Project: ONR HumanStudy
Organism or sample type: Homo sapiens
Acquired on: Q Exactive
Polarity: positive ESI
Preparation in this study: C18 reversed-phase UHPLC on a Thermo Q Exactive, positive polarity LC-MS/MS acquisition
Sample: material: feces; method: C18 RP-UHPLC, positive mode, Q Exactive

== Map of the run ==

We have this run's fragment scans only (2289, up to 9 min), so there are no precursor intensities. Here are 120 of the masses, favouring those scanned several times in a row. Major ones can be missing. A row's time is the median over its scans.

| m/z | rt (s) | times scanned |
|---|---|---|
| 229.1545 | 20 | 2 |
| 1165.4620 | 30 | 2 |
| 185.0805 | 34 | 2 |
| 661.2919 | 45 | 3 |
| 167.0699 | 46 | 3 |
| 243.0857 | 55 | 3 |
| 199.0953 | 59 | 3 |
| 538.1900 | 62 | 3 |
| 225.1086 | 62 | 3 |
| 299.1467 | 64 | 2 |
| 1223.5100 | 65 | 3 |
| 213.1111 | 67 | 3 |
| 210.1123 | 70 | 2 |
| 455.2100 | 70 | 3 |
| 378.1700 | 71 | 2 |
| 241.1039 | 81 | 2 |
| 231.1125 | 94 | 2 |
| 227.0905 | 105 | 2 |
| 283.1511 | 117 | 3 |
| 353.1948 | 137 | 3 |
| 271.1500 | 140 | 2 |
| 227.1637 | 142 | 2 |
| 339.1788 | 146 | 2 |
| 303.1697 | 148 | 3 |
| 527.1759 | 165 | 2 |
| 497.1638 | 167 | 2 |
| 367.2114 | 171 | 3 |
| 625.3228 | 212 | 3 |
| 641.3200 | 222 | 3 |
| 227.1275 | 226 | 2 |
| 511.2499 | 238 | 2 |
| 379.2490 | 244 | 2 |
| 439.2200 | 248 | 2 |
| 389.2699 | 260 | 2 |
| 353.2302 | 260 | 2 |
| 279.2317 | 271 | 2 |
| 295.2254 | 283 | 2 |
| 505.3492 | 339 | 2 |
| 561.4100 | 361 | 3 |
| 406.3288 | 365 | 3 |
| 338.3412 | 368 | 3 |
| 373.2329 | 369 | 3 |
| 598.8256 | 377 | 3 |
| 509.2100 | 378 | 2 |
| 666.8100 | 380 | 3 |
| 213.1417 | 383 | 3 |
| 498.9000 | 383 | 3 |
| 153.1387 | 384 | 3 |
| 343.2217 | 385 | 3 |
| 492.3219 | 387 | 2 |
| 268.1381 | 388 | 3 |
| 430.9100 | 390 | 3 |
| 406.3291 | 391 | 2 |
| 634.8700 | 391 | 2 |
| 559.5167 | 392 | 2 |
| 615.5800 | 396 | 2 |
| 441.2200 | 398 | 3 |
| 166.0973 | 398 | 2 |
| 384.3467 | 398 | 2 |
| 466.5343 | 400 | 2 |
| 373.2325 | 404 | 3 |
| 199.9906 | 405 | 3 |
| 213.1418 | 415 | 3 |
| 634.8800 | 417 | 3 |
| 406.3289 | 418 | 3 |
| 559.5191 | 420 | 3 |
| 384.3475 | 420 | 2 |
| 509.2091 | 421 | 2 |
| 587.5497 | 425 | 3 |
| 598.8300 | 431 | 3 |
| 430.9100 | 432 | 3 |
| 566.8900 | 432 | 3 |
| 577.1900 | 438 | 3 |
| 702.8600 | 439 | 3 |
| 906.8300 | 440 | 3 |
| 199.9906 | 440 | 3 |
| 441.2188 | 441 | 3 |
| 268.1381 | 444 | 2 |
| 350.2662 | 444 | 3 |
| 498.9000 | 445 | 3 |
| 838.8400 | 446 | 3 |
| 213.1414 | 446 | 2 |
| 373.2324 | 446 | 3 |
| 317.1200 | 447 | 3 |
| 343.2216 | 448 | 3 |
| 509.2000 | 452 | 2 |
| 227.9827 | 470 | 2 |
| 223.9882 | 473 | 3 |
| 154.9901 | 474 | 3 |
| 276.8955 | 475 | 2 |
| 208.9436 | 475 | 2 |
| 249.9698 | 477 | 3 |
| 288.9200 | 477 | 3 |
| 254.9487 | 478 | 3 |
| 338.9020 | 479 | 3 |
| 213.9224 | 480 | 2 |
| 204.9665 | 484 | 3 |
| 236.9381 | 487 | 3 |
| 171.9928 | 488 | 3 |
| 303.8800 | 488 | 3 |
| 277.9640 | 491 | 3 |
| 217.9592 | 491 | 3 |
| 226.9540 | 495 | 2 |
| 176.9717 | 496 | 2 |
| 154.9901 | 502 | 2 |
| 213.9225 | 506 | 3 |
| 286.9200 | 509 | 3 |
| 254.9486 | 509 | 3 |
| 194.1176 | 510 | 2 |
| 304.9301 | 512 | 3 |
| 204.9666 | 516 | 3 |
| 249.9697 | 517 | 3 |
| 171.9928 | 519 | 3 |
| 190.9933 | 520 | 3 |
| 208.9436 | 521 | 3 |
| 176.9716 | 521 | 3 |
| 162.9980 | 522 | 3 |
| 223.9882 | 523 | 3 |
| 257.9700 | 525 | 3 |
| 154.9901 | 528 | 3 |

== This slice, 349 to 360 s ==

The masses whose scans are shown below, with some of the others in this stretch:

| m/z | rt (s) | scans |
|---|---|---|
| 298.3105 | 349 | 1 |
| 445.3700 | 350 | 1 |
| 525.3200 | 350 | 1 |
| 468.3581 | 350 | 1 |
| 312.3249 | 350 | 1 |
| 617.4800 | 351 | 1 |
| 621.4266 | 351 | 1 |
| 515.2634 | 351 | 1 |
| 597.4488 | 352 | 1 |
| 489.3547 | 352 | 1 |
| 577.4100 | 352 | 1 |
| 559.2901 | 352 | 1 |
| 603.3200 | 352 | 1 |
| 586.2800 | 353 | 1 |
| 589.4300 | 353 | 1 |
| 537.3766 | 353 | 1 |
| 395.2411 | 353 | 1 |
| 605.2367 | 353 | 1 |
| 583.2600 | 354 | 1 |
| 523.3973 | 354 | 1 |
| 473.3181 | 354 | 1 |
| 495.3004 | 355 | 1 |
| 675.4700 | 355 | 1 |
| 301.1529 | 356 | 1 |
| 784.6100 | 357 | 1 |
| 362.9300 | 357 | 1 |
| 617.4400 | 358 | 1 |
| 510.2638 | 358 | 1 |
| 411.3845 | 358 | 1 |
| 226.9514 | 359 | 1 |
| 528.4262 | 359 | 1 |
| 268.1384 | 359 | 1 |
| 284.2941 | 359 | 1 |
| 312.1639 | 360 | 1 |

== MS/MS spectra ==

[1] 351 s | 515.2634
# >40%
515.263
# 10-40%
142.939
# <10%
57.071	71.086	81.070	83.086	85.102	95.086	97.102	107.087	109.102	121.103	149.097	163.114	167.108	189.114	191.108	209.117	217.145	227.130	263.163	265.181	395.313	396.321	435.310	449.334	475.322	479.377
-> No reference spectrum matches. No formula scored well. Small ions: 97.102 C7H13+, 95.086 C7H11+, 85.102 C6H13+, 83.086 C6H11+, 81.070 C6H9+, 71.086 C5H11+, 57.071 C4H9+.

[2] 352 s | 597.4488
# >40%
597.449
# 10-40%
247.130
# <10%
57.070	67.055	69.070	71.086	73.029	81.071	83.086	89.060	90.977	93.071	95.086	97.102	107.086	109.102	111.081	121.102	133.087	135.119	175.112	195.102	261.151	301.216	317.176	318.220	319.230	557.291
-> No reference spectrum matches. No formula scored well. Small ions: 111.081 C7H11O+, 109.102 C8H13+, 107.086 C8H11+, 97.102 C7H13+, 95.086 C7H11+, 93.071 C7H9+, 89.060 C4H9O2+, 83.086 C6H11+, 81.071 C6H9+, 73.029 C3H5O2+, 71.086 C5H11+, 69.070 C5H9+, 67.055 C5H7+, 57.070 C4H9+. Possible markers: 89.060 (polyethylene glycol unit).

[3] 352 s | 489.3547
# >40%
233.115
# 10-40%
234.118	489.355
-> Best ion formula, uncertain: C28H50NaO5+.
Annotated peaks:
  m/z 233.115 C12H18NaO3+
  m/z 489.355 C28H50NaO5+ precursor

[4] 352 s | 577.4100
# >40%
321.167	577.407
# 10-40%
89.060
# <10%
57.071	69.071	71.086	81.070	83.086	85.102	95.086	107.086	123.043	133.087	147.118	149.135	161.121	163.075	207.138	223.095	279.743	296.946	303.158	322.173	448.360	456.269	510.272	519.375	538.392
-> Ion C32H58NaO7+, likely [M+Na]+ of C32H58O7; structure open. This scan alone may not settle the call.
Annotated peaks:
  m/z 57.071 C4H9+
  m/z 69.071 C5H9+
  m/z 71.086 C5H11+
  m/z 81.070 C6H9+
  m/z 83.086 C6H11+
  m/z 85.102 C6H13+
  m/z 95.086 C7H11+
  m/z 107.086 C8H11+
  m/z 163.075 C10H11O2+
  m/z 207.138 C13H19O2+
  m/z 223.095 C10H16NaO4+
  m/z 321.167 C16H26NaO5+
  m/z 577.407 C32H58NaO7+ precursor

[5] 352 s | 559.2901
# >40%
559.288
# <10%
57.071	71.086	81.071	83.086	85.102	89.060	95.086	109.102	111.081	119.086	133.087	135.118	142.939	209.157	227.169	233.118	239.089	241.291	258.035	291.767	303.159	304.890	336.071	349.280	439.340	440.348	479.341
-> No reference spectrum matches. No formula scored well. Small ions: 119.086 C9H11+, 109.102 C8H13+, 95.086 C7H11+, 89.060 C4H9O2+, 85.102 C6H13+, 83.086 C6H11+, 81.071 C6H9+, 71.086 C5H11+, 57.071 C4H9+. Possible markers: 89.060 (polyethylene glycol unit).

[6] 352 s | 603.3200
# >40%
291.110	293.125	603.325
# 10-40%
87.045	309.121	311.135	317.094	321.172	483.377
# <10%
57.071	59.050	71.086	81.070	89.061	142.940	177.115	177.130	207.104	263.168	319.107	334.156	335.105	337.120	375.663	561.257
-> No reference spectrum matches. No formula scored well. Small ions: 89.061 C4H9O2+, 87.045 C4H7O2+, 81.070 C6H9+, 71.086 C5H11+.

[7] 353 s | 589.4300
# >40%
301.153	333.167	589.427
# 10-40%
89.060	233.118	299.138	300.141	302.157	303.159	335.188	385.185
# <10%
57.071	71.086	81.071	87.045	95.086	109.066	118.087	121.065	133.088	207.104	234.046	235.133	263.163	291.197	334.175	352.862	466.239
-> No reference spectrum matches. No formula scored well. Small ions: 121.065 C8H9O+, 118.087 C5H12NO2+, 95.086 C7H11+, 89.060 C4H9O2+, 81.071 C6H9+, 71.086 C5H11+, 57.071 C4H9+. Possible markers: 89.060 (polyethylene glycol unit).

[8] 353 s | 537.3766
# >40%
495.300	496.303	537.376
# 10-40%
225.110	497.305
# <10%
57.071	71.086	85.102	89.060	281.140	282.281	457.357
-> Best ion formula, uncertain: C29H54NaO7+. This scan alone may not settle the call. Much of the strong signal is not assigned to this ion.

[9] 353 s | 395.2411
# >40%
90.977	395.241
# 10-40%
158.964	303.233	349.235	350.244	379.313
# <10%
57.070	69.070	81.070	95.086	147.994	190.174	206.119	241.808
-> Best ion formula, uncertain: C20H36NaO6+. This scan alone may not settle the call.

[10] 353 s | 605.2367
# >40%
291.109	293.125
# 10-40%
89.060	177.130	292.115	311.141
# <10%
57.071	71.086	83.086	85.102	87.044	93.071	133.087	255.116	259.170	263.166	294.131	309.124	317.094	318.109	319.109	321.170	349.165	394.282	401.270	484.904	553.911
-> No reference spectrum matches. No formula scored well. Small ions: 133.087 C6H13O3+, 89.060 C4H9O2+, 87.044 C4H7O2+, 85.102 C6H13+, 83.086 C6H11+, 71.086 C5H11+, 57.071 C4H9+.

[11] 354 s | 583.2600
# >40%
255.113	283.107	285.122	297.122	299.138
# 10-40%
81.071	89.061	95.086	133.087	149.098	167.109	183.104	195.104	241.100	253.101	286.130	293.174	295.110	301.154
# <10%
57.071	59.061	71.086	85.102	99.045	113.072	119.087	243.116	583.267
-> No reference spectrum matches. No formula scored well. Small ions: 113.072 C5H9N2O+, 99.045 C5H7O2+, 95.086 C7H11+, 89.061 C4H9O2+, 85.102 C6H13+, 81.071 C6H9+, 71.086 C5H11+, 59.061 C2H7N2+, 57.071 C4H9+. Possible markers: 89.061 (polyethylene glycol unit).

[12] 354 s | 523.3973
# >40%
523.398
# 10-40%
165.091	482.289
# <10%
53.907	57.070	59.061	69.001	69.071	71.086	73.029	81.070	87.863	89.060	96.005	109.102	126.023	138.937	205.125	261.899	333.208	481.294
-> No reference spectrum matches. No formula scored well. Small ions: 109.102 C8H13+, 89.060 C4H9O2+, 81.070 C6H9+, 73.029 C3H5O2+, 71.086 C5H11+, 69.071 C5H9+, 59.061 C2H7N2+, 57.070 C4H9+.

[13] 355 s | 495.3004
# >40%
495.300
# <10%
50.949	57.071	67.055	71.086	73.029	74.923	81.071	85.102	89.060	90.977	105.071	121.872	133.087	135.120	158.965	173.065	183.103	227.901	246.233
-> Composition C29H45NaO3P+; not identified further. Another ion of the same compound would help confirm this.

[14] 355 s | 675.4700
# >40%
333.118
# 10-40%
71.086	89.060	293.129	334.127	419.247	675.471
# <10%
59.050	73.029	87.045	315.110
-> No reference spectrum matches. No formula scored well. Small ions: 89.060 C4H9O2+, 73.029 C3H5O2+, 71.086 C5H11+. Possible markers: 89.060 (polyethylene glycol unit).

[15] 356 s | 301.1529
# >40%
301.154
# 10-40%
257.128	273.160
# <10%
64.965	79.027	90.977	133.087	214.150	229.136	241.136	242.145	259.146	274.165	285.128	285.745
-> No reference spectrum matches. Candidate ion formulas, none certain: C17H21N2O3+, score 0.15; C13H27NaO4P+, score 0.11. Small ions: 133.087 C6H13O3+.

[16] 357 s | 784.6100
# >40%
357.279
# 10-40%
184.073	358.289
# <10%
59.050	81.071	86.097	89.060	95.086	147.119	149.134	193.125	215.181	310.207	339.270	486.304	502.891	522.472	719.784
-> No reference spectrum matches. No formula scored well. Small ions: 89.060 C4H9O2+, 81.071 C6H9+, 59.050 C3H7O+.

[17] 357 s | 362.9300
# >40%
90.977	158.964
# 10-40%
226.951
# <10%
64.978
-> Reads as salt cluster ion.

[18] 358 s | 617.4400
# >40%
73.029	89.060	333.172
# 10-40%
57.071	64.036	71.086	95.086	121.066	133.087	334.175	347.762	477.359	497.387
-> Ion C35H62NaO7+, likely [M+Na]+ of C35H62O7; structure open. Another ion of the same compound would help confirm this.
Annotated peaks:
  m/z 57.071 C4H9+
  m/z 71.086 C5H11+
  m/z 73.029 C3H5O2+
  m/z 95.086 C7H11+
  m/z 121.066 C8H9O+
  m/z 477.359 C29H49O5+

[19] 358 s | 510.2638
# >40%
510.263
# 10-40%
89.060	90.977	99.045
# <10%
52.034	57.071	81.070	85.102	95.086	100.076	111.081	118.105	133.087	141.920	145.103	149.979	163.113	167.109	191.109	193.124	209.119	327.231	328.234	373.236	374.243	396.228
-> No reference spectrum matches. No formula scored well. Small ions: 111.081 C7H11O+, 100.076 C5H10NO+, 99.045 C5H7O2+, 95.086 C7H11+, 89.060 C4H9O2+, 85.102 C6H13+, 81.070 C6H9+, 57.071 C4H9+. Possible markers: 89.060 (polyethylene glycol unit).

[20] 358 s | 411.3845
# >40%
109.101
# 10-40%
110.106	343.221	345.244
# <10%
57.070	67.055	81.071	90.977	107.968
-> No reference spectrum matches. Candidate ion formulas, none certain: C26H51O3+, score 0.70. If right, neutral C26H50O3, [M+H]+. Under C26H51O3+: fragment formulas: 109.101 C8H13+, 81.071 C6H9+, 67.055 C5H7+, 57.070 C4H9+.

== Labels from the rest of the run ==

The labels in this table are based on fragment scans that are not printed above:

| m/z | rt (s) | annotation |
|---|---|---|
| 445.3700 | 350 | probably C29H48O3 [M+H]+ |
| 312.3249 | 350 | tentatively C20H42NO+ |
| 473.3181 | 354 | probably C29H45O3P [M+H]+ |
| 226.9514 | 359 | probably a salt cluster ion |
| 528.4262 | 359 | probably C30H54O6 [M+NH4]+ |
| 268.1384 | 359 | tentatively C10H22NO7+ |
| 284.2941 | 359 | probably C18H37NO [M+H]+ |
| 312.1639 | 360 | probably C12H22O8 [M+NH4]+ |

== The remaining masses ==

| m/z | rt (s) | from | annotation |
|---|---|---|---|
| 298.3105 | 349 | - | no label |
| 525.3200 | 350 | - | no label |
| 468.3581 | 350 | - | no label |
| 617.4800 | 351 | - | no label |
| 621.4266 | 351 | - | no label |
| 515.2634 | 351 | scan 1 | no label |
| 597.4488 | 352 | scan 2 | no label |
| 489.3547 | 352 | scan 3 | tentatively C28H50NaO5+ |
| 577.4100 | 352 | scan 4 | probably C32H58O7 [M+Na]+ |
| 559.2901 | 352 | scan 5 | no label |
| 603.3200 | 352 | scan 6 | no label |
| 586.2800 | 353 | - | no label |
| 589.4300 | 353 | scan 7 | no label |
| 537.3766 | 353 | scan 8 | tentatively C29H54NaO7+ (the spectrum may be mixed) |
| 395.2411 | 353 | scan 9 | tentatively C20H36NaO6+ |
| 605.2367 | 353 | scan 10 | no label |
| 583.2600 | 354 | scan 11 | no label |
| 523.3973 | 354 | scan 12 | no label |
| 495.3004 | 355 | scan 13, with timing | probably [M+Na]+ of the molecule that gives 473.3181 (C29H45O3P) |
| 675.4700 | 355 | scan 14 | no label |
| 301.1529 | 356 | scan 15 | no label |
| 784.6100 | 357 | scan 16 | no label |
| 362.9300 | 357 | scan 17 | probably a salt cluster ion |
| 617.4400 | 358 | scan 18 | probably C35H62O7 [M+Na]+ |
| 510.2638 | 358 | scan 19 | no label |
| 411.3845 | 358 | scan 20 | no label |

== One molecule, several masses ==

- At 354 s, 2 masses probably come from one molecule, C29H45O3P: 473.3181 [M+H]+ and 495.3004 [M+Na]+.